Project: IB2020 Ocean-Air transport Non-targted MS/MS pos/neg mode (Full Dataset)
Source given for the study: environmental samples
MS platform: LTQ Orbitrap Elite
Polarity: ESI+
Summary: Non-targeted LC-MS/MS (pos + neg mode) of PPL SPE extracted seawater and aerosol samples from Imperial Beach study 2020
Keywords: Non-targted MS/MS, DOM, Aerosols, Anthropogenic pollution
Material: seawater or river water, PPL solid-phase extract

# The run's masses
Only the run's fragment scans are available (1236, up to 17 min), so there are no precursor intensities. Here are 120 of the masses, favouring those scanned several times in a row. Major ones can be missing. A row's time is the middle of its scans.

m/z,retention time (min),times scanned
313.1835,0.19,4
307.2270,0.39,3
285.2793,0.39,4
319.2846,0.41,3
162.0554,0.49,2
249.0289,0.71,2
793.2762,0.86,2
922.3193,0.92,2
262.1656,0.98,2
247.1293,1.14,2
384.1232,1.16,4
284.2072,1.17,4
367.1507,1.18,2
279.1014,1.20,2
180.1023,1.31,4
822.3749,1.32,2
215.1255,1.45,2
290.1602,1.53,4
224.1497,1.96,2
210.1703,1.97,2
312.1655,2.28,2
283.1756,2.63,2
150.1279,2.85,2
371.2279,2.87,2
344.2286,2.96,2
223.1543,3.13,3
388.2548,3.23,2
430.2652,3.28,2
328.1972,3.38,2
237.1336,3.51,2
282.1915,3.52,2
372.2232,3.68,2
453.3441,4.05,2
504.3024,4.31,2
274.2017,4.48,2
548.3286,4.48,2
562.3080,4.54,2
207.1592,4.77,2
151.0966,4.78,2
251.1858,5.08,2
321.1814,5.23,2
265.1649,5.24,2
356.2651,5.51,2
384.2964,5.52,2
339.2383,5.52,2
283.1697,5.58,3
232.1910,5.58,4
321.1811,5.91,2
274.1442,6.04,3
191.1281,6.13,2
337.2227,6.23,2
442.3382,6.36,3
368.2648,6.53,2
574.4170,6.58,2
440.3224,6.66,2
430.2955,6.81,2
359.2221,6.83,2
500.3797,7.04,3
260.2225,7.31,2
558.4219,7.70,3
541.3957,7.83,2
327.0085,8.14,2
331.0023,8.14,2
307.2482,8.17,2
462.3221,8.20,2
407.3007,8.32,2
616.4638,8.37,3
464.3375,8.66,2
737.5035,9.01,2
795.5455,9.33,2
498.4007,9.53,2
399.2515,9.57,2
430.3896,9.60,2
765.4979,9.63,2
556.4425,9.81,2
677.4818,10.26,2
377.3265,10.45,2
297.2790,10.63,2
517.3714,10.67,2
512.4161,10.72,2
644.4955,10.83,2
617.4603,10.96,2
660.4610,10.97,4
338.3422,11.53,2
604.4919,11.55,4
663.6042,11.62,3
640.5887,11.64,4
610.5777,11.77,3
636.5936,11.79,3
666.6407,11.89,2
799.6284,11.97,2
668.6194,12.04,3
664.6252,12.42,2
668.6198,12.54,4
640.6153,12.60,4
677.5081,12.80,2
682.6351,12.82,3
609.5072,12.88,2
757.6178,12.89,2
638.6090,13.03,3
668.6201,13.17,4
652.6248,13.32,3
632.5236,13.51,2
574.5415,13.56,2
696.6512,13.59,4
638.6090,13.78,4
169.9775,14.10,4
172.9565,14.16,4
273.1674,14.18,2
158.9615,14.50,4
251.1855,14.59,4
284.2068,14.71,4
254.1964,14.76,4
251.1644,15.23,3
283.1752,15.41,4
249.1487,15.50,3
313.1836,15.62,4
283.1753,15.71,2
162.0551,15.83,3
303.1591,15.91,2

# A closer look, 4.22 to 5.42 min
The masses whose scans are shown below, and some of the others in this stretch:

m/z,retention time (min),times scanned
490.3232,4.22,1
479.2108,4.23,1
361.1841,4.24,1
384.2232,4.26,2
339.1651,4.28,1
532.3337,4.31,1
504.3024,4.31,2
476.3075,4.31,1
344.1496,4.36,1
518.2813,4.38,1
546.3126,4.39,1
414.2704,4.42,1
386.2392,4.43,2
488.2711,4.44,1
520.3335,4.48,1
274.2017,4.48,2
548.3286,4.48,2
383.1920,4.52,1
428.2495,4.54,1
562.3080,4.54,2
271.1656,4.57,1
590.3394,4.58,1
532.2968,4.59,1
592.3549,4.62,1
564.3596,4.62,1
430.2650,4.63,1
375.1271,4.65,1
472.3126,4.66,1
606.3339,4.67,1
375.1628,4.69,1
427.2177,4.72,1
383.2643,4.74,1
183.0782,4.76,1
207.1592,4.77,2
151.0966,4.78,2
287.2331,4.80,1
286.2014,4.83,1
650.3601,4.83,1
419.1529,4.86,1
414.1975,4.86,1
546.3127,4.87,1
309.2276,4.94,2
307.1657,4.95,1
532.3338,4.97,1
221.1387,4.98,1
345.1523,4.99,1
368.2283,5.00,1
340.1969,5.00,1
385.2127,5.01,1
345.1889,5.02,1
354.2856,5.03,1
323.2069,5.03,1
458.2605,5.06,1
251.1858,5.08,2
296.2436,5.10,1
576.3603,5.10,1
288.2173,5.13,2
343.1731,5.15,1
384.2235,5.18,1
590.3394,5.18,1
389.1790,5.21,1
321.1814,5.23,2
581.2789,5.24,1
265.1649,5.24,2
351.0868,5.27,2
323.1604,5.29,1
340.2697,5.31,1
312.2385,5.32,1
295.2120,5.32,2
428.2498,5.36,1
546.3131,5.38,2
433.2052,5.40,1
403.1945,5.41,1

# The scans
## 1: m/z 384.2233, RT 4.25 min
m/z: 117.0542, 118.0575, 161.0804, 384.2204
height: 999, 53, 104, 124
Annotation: Tentatively CCOC(=O)CCOCCOCCOCCOCCOCC(=O)OC (C16H30O9, [M+NH4]+). (p = 0.66). Class: Carboxylic acids and derivatives.
Peaks: 117.0542 C5H9O3+; 161.0804 C7H13O4+; 384.2204 C16H34NO9+ (precursor)
Candidates for C16H30O9 [M+NH4]+, with the chance of each: CCOC(=O)CCOCCOCCOCCOCCOCC(=O)OC: 0.66; other: 0.34

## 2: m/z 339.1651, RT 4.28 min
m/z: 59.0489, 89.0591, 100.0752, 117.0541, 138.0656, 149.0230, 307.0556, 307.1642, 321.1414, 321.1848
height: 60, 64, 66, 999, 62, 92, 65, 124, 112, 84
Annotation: Best ion formula, uncertain: C14H27O9+. (p = 0.52).
Peaks: 59.0489 C3H7O+; 89.0591 C4H9O2+; 117.0541 C5H9O3+; 149.0230 C8H5O3+
Candidates for C14H26O9 [M+H]+, with the chance of each: COC(=O)COCCOCCOCCOCCOCC(=O)OC: 0.22; O=C(O)CCOCCOCCOCCOCCOCCC(=O)O: 0.09; other: 0.69

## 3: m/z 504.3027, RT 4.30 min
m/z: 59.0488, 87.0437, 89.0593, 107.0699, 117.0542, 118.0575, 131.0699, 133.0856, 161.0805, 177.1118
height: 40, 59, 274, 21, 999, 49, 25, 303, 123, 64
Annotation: [M+NH4]+ of C21H42O12, probably COC(=O)COCCOCCOCCOCCOCCOCCOCCOCCOCCO. (p = 0.79). Class: Carboxylic acids and derivatives.
Peaks: 87.0437 C4H7O2+; 89.0593 C4H9O2+ (*CCOCCO); 117.0542 C5H9O3+; 133.0856 C6H13O3+ (*CCOCCOCCO); 161.0805 C7H13O4+; 177.1118 C8H17O4+ (*CCOCCOCCOCCO)
Candidates for C21H42O12 [M+NH4]+, with the chance of each: COC(=O)COCCOCCOCCOCCOCCOCCOCCOCCOCCO: 0.79; other: 0.21

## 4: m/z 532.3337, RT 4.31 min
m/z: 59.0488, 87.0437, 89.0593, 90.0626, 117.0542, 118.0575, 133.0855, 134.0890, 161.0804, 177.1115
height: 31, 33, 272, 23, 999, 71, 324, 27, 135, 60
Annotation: Ion C23H50NO12+, likely [M+NH4]+ of C23H46O12; structure open. (p = 0.99). Class: Carboxylic acids and derivatives.
Peaks: 89.0593 C4H9O2+; 117.0542 C5H9O3+; 133.0855 C6H13O3+; 161.0804 C7H13O4+; 177.1115 C8H17O4+

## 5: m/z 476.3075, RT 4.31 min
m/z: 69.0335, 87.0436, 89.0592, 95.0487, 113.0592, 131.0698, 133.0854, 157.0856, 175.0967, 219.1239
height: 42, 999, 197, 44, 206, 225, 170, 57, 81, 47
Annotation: [M+NH4]+ of C20H42O11, probably decaethylene glycol, OCCOCCOCCOCCOCCOCCOCCOCCOCCOCCO. (p = 0.72). Class: Organooxygen compounds.
Peaks: 69.0335 C4H5O+; 87.0436 C4H7O2+; 89.0592 C4H9O2+ (*CCOCCO); 95.0487 C6H7O+; 113.0592 C6H9O2+; 131.0698 C6H11O3+; 133.0854 C6H13O3+ (*CCOCCOCCO); 157.0856 C8H13O3+; 175.0967 C8H15O4+
Candidates for C20H42O11 [M+NH4]+, with the chance of each: decaethylene glycol, OCCOCCOCCOCCOCCOCCOCCOCCOCCOCCO: 0.72; COC(COCCOCCOCCOCCOCCOCCOCCOCCO)OC: 0.03; other: 0.25

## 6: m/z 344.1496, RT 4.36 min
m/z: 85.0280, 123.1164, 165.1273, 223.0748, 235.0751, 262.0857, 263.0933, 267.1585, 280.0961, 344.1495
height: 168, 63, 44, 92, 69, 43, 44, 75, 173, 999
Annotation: Ion formula C19H22NO5+; adduct and structure open. (p = 1.00).
Peaks: 85.0280 C4H5O2+; 123.1164 C9H15+; 165.1273 C11H17O+; 223.0748 C15H11O2+; 235.0751 C16H11O2+; 262.0857 C17H12NO2+; 263.0933 C17H13NO2+•; 280.0961 C17H14NO3+; 344.1495 C19H22NO5+ (precursor)

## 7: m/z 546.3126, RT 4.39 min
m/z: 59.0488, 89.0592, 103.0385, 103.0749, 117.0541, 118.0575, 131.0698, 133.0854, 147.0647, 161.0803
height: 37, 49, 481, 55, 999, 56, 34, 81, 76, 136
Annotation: Ion C23H48NO13+, likely [M+NH4]+ of C23H44O13; structure open. (p = 0.99).
Peaks: 89.0592 C4H9O2+; 103.0385 C4H7O3+; 103.0749 C5H11O2+; 117.0541 C5H9O3+; 133.0854 C6H13O3+; 147.0647 C6H11O4+; 161.0803 C7H13O4+
Candidates for C23H44O13 [M+NH4]+, with the chance of each: CCOC(=O)COCCOCCOCCOCCOCCOCCOCCOCCOCC(=O)OC (in silico): 0.13; COC(=O)CCOCCOCCOCCOCCOCCOCCOCCOCCOCC(=O)OC: 0.08; COC(=O)COCCOCCOCCOCCOCCOCCOCCOCCOCCOC(C)=O: 0.06; CCOC(=O)CCOCCOCCOCCOCCOCCOCCOCCOCCOCC(=O)O: 0.04; COC(=O)CCOCCOCCOCCOCCOCCOCCOCCOCCOCCC(=O)O: 0.03; other: 0.66

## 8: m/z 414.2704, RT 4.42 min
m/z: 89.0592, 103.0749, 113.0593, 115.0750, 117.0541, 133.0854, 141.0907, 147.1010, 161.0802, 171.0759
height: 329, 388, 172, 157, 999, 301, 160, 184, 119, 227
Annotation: Best ion formula, uncertain: C18H40NO9+. (p = 0.59).
Peaks: 89.0592 C4H9O2+; 103.0749 C5H11O2+; 113.0593 C6H9O2+; 115.0750 C6H11O2+; 117.0541 C5H9O3+; 133.0854 C6H13O3+; 141.0907 C8H13O2+; 147.1010 C7H15O3+; 161.0802 C7H13O4+

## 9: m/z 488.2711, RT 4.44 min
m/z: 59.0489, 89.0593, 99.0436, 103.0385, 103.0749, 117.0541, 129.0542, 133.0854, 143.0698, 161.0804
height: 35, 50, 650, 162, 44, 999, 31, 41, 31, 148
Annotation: Tentatively O=C(O)CCOCCOCCOCCOCCOCCOCCOCCOCCC(=O)O (C20H38O12, [M+NH4]+). (p = 0.63). Class: Carboxylic acids and derivatives.
Peaks: 89.0593 C4H9O2+; 99.0436 C5H7O2+; 103.0385 C4H7O3+; 103.0749 C5H11O2+; 117.0541 C5H9O3+; 133.0854 C6H13O3+; 161.0804 C7H13O4+
Candidates for C20H38O12 [M+NH4]+, with the chance of each: O=C(O)CCOCCOCCOCCOCCOCCOCCOCCOCCC(=O)O: 0.63; COC(=O)COCCOCCOCCOCCOCCOCCOCCOCC(=O)OC: 0.07; other: 0.30

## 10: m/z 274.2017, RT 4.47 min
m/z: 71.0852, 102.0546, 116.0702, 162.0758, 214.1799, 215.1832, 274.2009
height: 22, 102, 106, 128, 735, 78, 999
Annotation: Ion formula C14H28NO4+; adduct and structure open. (p = 1.00).
Peaks: 102.0546 C4H8NO2+; 116.0702 C5H10NO2+; 162.0758 C6H12NO4+; 214.1799 C12H24NO2+; 274.2009 C14H28NO4+ (precursor)

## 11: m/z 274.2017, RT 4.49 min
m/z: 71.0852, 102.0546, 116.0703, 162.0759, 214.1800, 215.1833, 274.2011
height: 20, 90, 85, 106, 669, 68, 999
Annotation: Ion C14H28NO4+, likely [M+H]+ of C14H27NO4; structure open. (p = 0.97). Class: Carboxylic acids and derivatives.
Peaks: 102.0546 C4H8NO2+; 116.0703 C5H10NO2+; 162.0759 C6H12NO4+; 214.1800 C12H24NO2+; 274.2011 C14H28NO4+ (precursor)
Candidates for C14H27NO4 [M+H]+, with the chance of each: 3-[2-carboxyethyl(octyl)amino]propanoic acid, CCCCCCCCN(CCC(=O)O)CCC(=O)O: 0.36; 3-[2-carboxyethyl(2-ethylhexyl)amino]propanoic acid, CCCCC(CC)CN(CCC(=O)O)CCC(=O)O: 0.18; other: 0.46

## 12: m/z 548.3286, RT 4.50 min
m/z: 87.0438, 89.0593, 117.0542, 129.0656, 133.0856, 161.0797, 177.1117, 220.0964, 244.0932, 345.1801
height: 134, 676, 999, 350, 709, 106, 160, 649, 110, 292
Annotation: Ion formula C23H50NO13+; adduct and structure open. (p = 0.98).
Peaks: 87.0438 C4H7O2+; 89.0593 C4H9O2+; 117.0542 C5H9O3+; 133.0856 C6H13O3+; 161.0797 C7H13O4+; 177.1117 C8H17O4+; 220.0964 C12H14NO3+; 244.0932 C11H16O6+•

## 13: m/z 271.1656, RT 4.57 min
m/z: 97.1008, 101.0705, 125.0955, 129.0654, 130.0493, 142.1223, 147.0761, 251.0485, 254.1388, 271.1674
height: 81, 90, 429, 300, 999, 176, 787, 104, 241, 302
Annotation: Ion formula C13H23N2O4+; adduct and structure open. (p = 1.00). Class: Carboxylic acids and derivatives.
Peaks: 97.1008 C7H13+; 101.0705 C4H9N2O+; 125.0955 C8H13O+; 129.0654 C5H9N2O2+; 130.0493 C5H8NO3+; 142.1223 C8H16NO+; 147.0761 C5H11N2O3+; 271.1674 C13H23N2O4+ (precursor)

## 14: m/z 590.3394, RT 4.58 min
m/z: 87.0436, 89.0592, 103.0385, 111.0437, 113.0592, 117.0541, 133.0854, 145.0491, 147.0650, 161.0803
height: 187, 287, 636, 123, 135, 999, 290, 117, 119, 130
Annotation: Ion C25H52NO14+, likely [M+NH4]+ of C25H48O14; structure open. (p = 0.94). Class: Carboxylic acids and derivatives.
Peaks: 87.0436 C4H7O2+; 89.0592 C4H9O2+; 103.0385 C4H7O3+; 111.0437 C6H7O2+; 113.0592 C6H9O2+; 117.0541 C5H9O3+; 133.0854 C6H13O3+; 145.0491 C6H9O4+; 147.0650 C6H11O4+; 161.0803 C7H13O4+
Candidates for C25H48O14 [M+NH4]+, with the chance of each: COC(=O)CCOCCOCCOCCOCCOCCOCCOCCOCCOCCOCC(=O)OC: 0.26; CCOC(=O)COCCOCCOCCOCCOCCOCCOCCOCCOCCOCC(=O)OC (in silico): 0.09; COC(=O)COCCOCCOCCOCCOCCOCCOCCOCCOCCOCCOC(C)=O: 0.08; COC(=O)CCOCCOCCOCCOCCOCCOCCOCCOCCOCCOCCC(=O)O: 0.05; other: 0.52

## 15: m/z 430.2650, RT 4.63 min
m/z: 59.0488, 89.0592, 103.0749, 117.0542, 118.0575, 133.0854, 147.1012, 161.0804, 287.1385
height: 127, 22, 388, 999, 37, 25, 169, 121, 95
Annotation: Tentatively COCCOCCOCCOCCOCCOCCOCCOCC(=O)OC (C18H36O10, [M+NH4]+). (p = 0.68). Class: Carboxylic acids and derivatives.
Peaks: 59.0488 C3H7O+; 103.0749 C5H11O2+; 117.0542 C5H9O3+; 147.1012 C7H15O3+; 161.0804 C7H13O4+
Candidates for C18H36O10 [M+NH4]+, with the chance of each: COCCOCCOCCOCCOCCOCCOCCOCC(=O)OC: 0.68; COCCOCCOCCOCCOCCOCCOCCOCCC(=O)O: 0.05; other: 0.27

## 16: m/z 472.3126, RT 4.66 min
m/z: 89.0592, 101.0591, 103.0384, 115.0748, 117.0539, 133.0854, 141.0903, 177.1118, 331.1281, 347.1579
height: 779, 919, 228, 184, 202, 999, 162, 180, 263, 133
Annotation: Ion C21H46NO10+, likely [M+NH4]+ of C21H42O10; structure open. (p = 0.82).
Peaks: 89.0592 C4H9O2+; 101.0591 C5H9O2+; 103.0384 C4H7O3+; 115.0748 C6H11O2+; 117.0539 C5H9O3+; 133.0854 C6H13O3+; 141.0903 C8H13O2+; 177.1118 C8H17O4+
Candidates for C21H42O10 [M+NH4]+, with the chance of each: CC(C)(C)OC(=O)CCOCCOCCOCCOCCOCCOCCOCCO: 0.06; COC(=O)CCOCCOCCOCCOCCOCCOCCOCCOC(C)C: 0.06; C=CCOCCOCCOCCOCCOCCOCCOCCOCCOCCO: 0.05; other: 0.83

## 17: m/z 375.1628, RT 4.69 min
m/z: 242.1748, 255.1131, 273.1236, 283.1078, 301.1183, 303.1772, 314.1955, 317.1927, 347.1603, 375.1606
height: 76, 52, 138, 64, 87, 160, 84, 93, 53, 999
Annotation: Ion formula C15H28NaO9+; adduct and structure open. Another ion of the same compound would help confirm this.

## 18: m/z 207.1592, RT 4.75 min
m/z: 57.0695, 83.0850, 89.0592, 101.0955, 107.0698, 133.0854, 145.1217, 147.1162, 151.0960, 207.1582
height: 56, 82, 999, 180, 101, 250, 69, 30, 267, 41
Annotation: Best structure, with high confidence: Triethylene glycol monobutyl ether, CCCCOCCOCCOCCO (C10H22O4, [M+H]+). (p = 0.96). Class: Organooxygen compounds.
Peaks: 57.0695 C4H9+ (*CCCC); 83.0850 C6H11+; 89.0592 C4H9O2+ (*CCOCCO); 101.0955 C6H13O+ (*CCOCCCC); 107.0698 C4H11O3+ (*OCCOCCO); 133.0854 C6H13O3+ (*CCOCCOCCO); 145.1217 C8H17O2+ (*CCOCCOCCCC); 151.0960 C6H15O4+ (*OCCOCCOCCO); 207.1582 C10H23O4+ (precursor)
Candidates for C10H22O4 [M+H]+, with the chance of each: Triethylene glycol monobutyl ether, CCCCOCCOCCOCCO: 0.96; other: 0.04

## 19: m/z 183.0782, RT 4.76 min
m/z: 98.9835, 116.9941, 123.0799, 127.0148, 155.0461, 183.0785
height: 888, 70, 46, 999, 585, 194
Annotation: Best structure, with high confidence: Triethyl phosphate, CCOP(=O)(OCC)OCC (C6H15O4P, [M+H]+). (p = 0.97). Class: Organic phosphoric acids and derivatives.
Peaks: 98.9835 H4O4P+; 127.0148 C2H8O4P+; 155.0461 C4H12O4P+; 183.0785 C6H16O4P+ (precursor)
Candidates for C6H15O4P [M+H]+, with the chance of each: Triethyl phosphate, CCOP(=O)(OCC)OCC: 0.97; other: 0.03

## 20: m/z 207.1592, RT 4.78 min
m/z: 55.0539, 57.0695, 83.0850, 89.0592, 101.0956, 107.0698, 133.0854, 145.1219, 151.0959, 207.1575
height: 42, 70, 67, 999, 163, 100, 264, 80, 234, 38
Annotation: Best structure, with high confidence: Triethylene glycol monobutyl ether, CCCCOCCOCCOCCO (C10H22O4, [M+H]+). (p = 0.97). Class: Organooxygen compounds.
Peaks: 55.0539 C4H7+; 57.0695 C4H9+ (*CCCC); 83.0850 C6H11+; 89.0592 C4H9O2+ (*CCOCCO); 101.0956 C6H13O+ (*CCOCCCC); 107.0698 C4H11O3+ (*OCCOCCO); 133.0854 C6H13O3+ (*CCOCCOCCO); 145.1219 C8H17O2+ (*CCOCCOCCCC); 151.0959 C6H15O4+ (*OCCOCCOCCO); 207.1575 C10H23O4+ (precursor)
Candidates for C10H22O4 [M+H]+, with the chance of each: Triethylene glycol monobutyl ether, CCCCOCCOCCOCCO: 0.97; other: 0.03

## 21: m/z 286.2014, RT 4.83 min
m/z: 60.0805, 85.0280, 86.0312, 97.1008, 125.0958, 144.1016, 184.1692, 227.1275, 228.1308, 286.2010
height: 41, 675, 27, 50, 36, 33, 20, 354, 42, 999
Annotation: Ion formula C15H28NO4+; adduct and structure open. (p = 1.00). Class: Fatty Acyls.
Peaks: 60.0805 C3H10N+; 85.0280 C4H5O2+; 97.1008 C7H13+; 125.0958 C8H13O+; 144.1016 C7H14NO2+; 227.1275 C12H19O4+; 286.2010 C15H28NO4+ (precursor)

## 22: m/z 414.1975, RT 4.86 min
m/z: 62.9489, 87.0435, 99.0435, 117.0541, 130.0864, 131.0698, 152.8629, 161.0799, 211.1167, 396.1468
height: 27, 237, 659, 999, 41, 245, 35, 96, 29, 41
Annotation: Ion C16H32NO11+, likely [M+NH4]+ of C16H28O11; structure open. (p = 0.84).
Peaks: 87.0435 C4H7O2+; 99.0435 C5H7O2+; 117.0541 C5H9O3+; 131.0698 C6H11O3+; 161.0799 C7H13O4+

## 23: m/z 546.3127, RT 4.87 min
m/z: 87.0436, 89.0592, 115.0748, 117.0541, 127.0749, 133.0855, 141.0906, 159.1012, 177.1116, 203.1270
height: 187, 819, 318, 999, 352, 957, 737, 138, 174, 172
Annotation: Ion C23H48NO13+, likely [M+NH4]+ of C23H44O13; structure open. (p = 0.95).
Peaks: 87.0436 C4H7O2+; 89.0592 C4H9O2+; 115.0748 C6H11O2+; 117.0541 C5H9O3+; 127.0749 C7H11O2+; 133.0855 C6H13O3+; 141.0906 C8H13O2+; 159.1012 C8H15O3+; 177.1116 C8H17O4+; 203.1270 C10H19O4+

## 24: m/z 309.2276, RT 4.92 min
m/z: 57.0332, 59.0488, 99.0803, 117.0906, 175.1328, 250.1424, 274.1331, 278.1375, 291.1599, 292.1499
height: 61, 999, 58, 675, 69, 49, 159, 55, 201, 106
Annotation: Ion C15H33O6+, likely [M+H]+ of C15H32O6; structure open. (p = 0.95). Class: Organooxygen compounds.
Peaks: 57.0332 C3H5O+; 59.0488 C3H7O+; 99.0803 C6H11O+; 117.0906 C6H13O2+; 175.1328 C9H19O3+

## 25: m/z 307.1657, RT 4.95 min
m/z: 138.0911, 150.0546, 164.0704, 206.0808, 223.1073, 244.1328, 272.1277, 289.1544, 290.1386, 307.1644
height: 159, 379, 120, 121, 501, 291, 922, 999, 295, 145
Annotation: Ion formula C16H23N2O4+; adduct and structure open. (p = 0.98).
Peaks: 138.0911 C8H12NO+; 150.0546 C8H8NO2+; 164.0704 C9H10NO2+; 206.0808 C11H12NO3+; 223.1073 C11H15N2O3+; 244.1328 C15H18NO2+; 272.1277 C16H18NO3+; 289.1544 C16H21N2O3+; 307.1644 C16H23N2O4+ (precursor)

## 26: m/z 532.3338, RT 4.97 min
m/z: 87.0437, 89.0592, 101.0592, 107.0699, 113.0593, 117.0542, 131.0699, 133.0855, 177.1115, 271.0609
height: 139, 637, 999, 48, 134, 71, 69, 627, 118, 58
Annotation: Ion C23H50NO12+, likely [M+NH4]+ of C23H46O12; structure open. (p = 0.94).
Peaks: 87.0437 C4H7O2+; 89.0592 C4H9O2+; 101.0592 C5H9O2+; 107.0699 C4H11O3+; 113.0593 C6H9O2+; 117.0542 C5H9O3+; 131.0699 C6H11O3+; 133.0855 C6H13O3+; 177.1115 C8H17O4+
Candidates for C23H46O12 [M+NH4]+, with the chance of each: COC(=O)CCCOCCOCCOCCOCCOCCOCCOCCOCCOCCO (in silico): 0.04; CCOC(=O)CCOCCOCCOCCOCCOCCOCCOCCOCCOCCO: 0.04; OCCOCCOCCOCCOCCOCCOCCOCCOCCOCCOCC1CO1: 0.03; other: 0.89

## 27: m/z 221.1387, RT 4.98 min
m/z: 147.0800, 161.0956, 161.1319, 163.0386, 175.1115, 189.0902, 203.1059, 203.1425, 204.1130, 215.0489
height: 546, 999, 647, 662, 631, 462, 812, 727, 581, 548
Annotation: Best ion formula, uncertain: C10H21O5+. Another ion of the same compound would help confirm this.

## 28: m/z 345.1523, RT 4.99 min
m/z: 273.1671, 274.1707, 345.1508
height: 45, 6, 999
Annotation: Best ion formula, uncertain: C14H26NaO8+. (p = 0.78).
Peaks: 273.1671 C12H26NaO5+; 345.1508 C14H26NaO8+ (precursor)

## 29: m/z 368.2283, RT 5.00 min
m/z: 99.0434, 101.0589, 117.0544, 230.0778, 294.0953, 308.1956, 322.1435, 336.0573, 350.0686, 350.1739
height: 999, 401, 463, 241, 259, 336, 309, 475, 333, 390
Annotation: Fragments with one fitting formula: 117.0544 C5H9O3+, 101.0589 C5H9O2+, 99.0434 C5H7O2+. No formula scored well. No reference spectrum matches.

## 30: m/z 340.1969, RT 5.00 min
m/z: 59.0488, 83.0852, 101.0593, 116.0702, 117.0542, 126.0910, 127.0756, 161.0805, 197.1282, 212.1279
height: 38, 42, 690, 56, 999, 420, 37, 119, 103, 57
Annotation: Best ion formula, uncertain: C14H30NO8+. Another ion of the same compound would help confirm this. (p = 0.76).
Peaks: 83.0852 C6H11+; 101.0593 C5H9O2+; 117.0542 C5H9O3+; 161.0805 C7H13O4+; 212.1279 C11H18NO3+

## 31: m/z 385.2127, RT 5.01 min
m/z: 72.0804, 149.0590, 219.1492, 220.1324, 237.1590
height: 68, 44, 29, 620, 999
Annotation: Ion formula C22H29N2O4+; adduct and structure open. (p = 1.00).
Peaks: 72.0804 C4H10N+; 149.0590 C9H9O2+; 220.1324 C13H18NO2+; 237.1590 C13H21N2O2+

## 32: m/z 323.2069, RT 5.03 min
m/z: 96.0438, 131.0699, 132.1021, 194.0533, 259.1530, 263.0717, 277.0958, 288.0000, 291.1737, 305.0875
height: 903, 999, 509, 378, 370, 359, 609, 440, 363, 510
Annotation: Fragments with one fitting formula: 131.0699 C6H11O3+, 96.0438 C5H6NO+. No formula scored well. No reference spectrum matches.

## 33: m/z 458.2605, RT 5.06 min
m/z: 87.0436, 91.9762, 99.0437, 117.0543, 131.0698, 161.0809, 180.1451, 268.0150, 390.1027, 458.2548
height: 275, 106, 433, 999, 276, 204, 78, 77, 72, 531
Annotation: Fragments with one fitting formula: 131.0698 C6H11O3+, 117.0543 C5H9O3+, 99.0437 C5H7O2+, 87.0436 C4H7O2+. Formula candidates: C19H40NO11+ 0.24. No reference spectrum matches.

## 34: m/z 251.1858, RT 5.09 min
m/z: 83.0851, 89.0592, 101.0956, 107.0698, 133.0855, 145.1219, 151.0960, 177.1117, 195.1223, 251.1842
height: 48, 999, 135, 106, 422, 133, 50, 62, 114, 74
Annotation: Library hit: Tetraethyleneglycol monobutyl ether; C12H26O5; [M+H]+; CCCCOCCOCCOCCOCCO.
Peaks: 83.0851 C6H11+; 89.0592 C4H9O2+ (*CCOCCO); 101.0956 C6H13O+ (*CCOCCCC); 107.0698 C4H11O3+ (*OCCOCCO); 133.0855 C6H13O3+ (*CCOCCOCCO); 145.1219 C8H17O2+ (*CCOCCOCCCC); 151.0960 C6H15O4+ (*OCCOCCOCCO); 177.1117 C8H17O4+ (*CCOCCOCCOCCO); 195.1223 C8H19O5+ (*OCCOCCOCCOCCO); 251.1842 C12H27O5+ (precursor)

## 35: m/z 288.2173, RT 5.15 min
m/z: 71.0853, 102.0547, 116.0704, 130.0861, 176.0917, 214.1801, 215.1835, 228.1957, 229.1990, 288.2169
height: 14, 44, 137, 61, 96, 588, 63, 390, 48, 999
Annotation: Ion formula C15H30NO4+; adduct and structure open. (p = 1.00). Class: Carboxylic acids and derivatives.
Peaks: 102.0547 C4H8NO2+; 116.0704 C5H10NO2+; 130.0861 C6H12NO2+; 176.0917 C7H14NO4+; 214.1801 C12H24NO2+; 228.1957 C13H26NO2+; 288.2169 C15H30NO4+ (precursor)

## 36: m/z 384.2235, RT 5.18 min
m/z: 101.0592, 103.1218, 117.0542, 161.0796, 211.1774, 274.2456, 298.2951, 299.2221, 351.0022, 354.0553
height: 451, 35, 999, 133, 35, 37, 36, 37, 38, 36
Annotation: Fragments with one fitting formula: 117.0542 C5H9O3+, 101.0592 C5H9O2+. Formula candidates: C16H34NO9+ 0.14. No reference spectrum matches.

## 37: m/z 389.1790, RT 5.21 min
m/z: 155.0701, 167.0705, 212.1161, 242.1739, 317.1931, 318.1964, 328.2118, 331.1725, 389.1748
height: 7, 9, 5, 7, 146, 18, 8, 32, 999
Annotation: Ion C16H30NaO9+, likely [M+Na]+ of C16H30O9; structure open. Another ion of the same compound would help confirm this. (p = 0.82).
Peaks: 155.0701 C8H11O3+; 167.0705 C9H11O3+; 317.1931 C14H30NaO6+; 389.1748 C16H30NaO9+ (precursor)

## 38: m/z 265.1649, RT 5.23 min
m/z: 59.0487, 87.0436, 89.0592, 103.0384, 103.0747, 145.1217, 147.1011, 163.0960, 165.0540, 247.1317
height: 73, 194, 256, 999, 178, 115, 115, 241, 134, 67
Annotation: Ion C12H25O6+, likely [M+H]+ of C12H24O6; structure open. (p = 0.95). Class: Carboxylic acids and derivatives.
Peaks: 59.0487 C3H7O+; 87.0436 C4H7O2+; 89.0592 C4H9O2+; 103.0384 C4H7O3+; 103.0747 C5H11O2+; 145.1217 C8H17O2+; 147.1011 C7H15O3+; 163.0960 C7H15O4+

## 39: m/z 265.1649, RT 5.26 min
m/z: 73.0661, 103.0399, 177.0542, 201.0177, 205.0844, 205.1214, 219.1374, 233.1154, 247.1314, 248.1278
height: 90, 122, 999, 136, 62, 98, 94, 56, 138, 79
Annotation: Ion formula C12H25O6+; adduct and structure open. This scan alone may not settle the call.

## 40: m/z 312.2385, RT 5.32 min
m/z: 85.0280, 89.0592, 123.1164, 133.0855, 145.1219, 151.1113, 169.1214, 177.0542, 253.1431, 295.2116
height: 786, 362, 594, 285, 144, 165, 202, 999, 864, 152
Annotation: Ion formula C14H34NO6+; adduct and structure open. (p = 0.98). Class: Organooxygen compounds. This scan alone may not settle the call.
Peaks: 85.0280 C4H5O2+; 89.0592 C4H9O2+; 123.1164 C9H15+; 133.0855 C6H13O3+; 145.1219 C8H17O2+; 151.1113 C10H15O+; 169.1214 C10H17O2+

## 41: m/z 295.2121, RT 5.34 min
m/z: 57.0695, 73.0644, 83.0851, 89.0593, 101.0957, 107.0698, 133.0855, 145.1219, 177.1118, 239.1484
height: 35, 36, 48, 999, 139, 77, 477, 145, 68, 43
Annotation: Ion formula C14H31O6+; adduct and structure open. (p = 1.00).
Peaks: 83.0851 C6H11+; 89.0593 C4H9O2+; 101.0957 C6H13O+; 107.0698 C4H11O3+; 133.0855 C6H13O3+; 145.1219 C8H17O2+; 177.1118 C8H17O4+; 239.1484 C10H23O6+

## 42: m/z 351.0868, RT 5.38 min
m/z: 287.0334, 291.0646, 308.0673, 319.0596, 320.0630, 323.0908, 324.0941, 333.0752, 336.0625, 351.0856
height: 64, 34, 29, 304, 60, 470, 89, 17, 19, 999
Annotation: Ion formula C20H15O6+; adduct and structure open. (p = 0.99).
Peaks: 291.0646 C18H11O4+; 319.0596 C19H11O5+; 323.0908 C19H15O5+; 351.0856 C20H15O6+ (precursor)

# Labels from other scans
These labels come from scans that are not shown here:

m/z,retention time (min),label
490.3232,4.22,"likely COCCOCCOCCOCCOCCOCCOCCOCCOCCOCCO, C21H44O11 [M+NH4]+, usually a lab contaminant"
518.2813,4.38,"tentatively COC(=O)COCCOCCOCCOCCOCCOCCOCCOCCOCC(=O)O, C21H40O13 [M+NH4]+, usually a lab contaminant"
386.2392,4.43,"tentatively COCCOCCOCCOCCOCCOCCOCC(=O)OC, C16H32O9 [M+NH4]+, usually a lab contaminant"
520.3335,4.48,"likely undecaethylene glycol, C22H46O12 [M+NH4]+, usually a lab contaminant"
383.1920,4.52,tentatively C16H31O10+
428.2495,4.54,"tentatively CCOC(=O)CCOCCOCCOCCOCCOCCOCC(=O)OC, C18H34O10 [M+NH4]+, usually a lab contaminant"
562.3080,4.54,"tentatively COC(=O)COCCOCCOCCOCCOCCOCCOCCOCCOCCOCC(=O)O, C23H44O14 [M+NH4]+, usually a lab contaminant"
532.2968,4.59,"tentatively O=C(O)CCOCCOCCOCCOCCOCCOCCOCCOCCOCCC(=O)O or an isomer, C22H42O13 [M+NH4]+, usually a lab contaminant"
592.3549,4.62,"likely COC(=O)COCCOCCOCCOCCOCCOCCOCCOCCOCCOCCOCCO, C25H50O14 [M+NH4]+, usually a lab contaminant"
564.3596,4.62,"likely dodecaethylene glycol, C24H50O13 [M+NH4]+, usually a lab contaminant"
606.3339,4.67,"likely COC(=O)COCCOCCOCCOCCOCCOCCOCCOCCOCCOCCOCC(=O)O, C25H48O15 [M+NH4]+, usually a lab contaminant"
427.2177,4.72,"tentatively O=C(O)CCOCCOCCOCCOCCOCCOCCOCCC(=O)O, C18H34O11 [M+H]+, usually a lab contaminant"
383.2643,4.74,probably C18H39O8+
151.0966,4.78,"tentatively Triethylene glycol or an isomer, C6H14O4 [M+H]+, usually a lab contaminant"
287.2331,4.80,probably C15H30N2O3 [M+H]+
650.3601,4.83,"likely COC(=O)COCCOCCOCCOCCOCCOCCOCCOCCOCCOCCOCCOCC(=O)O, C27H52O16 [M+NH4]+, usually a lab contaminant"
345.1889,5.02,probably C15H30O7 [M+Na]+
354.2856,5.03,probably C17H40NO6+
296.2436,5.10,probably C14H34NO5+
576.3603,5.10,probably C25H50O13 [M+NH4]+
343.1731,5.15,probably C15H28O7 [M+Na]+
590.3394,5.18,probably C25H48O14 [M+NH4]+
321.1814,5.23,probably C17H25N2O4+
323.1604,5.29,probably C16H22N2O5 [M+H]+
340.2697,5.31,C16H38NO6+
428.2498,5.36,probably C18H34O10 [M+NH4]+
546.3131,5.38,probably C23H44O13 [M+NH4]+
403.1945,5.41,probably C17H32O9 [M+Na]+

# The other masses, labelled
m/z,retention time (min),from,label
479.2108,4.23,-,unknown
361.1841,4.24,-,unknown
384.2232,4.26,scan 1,"tentatively CCOC(=O)CCOCCOCCOCCOCCOCC(=O)OC, C16H30O9 [M+NH4]+, usually a lab contaminant"
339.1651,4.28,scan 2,tentatively C14H27O9+
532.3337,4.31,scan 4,probably C23H46O12 [M+NH4]+
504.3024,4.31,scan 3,"likely COC(=O)COCCOCCOCCOCCOCCOCCOCCOCCOCCO, C21H42O12 [M+NH4]+, usually a lab contaminant"
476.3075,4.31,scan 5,"likely decaethylene glycol, C20H42O11 [M+NH4]+, usually a lab contaminant"
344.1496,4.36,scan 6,C19H22NO5+
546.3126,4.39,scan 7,probably C23H44O13 [M+NH4]+
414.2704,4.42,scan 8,tentatively C18H40NO9+
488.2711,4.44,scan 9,"tentatively O=C(O)CCOCCOCCOCCOCCOCCOCCOCCOCCC(=O)O, C20H38O12 [M+NH4]+, usually a lab contaminant"
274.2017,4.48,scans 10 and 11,probably C14H27NO4 [M+H]+
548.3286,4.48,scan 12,"C23H50NO13+, in a PEG-type series, so probably a contaminant"
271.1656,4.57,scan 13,C13H23N2O4+
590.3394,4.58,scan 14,probably C25H48O14 [M+NH4]+
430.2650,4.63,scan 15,"tentatively COCCOCCOCCOCCOCCOCCOCCOCC(=O)OC, C18H36O10 [M+NH4]+, usually a lab contaminant"
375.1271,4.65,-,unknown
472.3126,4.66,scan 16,probably C21H42O10 [M+NH4]+
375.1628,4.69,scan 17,probably C15H28NaO9+
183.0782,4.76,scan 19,"Triethyl phosphate, C6H15O4P [M+H]+, usually a lab contaminant"
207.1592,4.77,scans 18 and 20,"Triethylene glycol monobutyl ether, C10H22O4 [M+H]+, usually a lab contaminant"
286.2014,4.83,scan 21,C15H28NO4+
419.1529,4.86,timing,probably [M+Na]+ of the molecule that gives 414.1975 (C16H28O11)
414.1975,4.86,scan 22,probably C16H28O11 [M+NH4]+
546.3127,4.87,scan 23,probably C23H44O13 [M+NH4]+
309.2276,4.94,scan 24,probably C15H32O6 [M+H]+
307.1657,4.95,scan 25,C16H23N2O4+
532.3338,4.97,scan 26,probably C23H46O12 [M+NH4]+
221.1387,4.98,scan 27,tentatively C10H21O5+
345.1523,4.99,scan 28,tentatively C14H26NaO8+
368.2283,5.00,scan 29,unknown
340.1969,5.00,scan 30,tentatively C14H30NO8+
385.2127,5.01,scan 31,C22H29N2O4+
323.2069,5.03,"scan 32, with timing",probably [M+H]+ of the molecule that gives 345.1889 (C15H30O7)
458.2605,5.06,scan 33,unknown
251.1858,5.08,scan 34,"putatively Tetraethyleneglycol monobutyl ether, C12H26O5 [M+H]+, usually a lab contaminant"
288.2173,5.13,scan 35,C15H30NO4+
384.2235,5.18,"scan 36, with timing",probably [M+NH4]+ of the molecule that gives 389.1790 (C16H30O9)
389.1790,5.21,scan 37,probably C16H30O9 [M+Na]+
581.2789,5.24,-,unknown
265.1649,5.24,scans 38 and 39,probably C12H24O6 [M+H]+
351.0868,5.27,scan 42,C20H15O6+
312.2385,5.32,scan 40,probably C14H34NO6+
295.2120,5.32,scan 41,C14H31O6+
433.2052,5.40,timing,probably [M+Na]+ of the molecule that gives 428.2498 (C18H34O10)

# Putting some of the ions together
- At 4.86 min, 2 masses probably come from one molecule, C16H28O11: 414.1975 [M+NH4]+ and 419.1529 [M+Na]+.
- At 5.02 min, 2 masses probably come from one molecule, C15H30O7: 345.1889 [M+Na]+ and 323.2069 [M+H]+.
- At 5.21 min, 2 masses probably come from one molecule, C16H30O9: 389.1790 [M+Na]+ and 384.2235 [M+NH4]+.
- At 5.36 min, 2 masses probably come from one molecule, C18H34O10: 428.2498 [M+NH4]+ and 433.2052 [M+Na]+.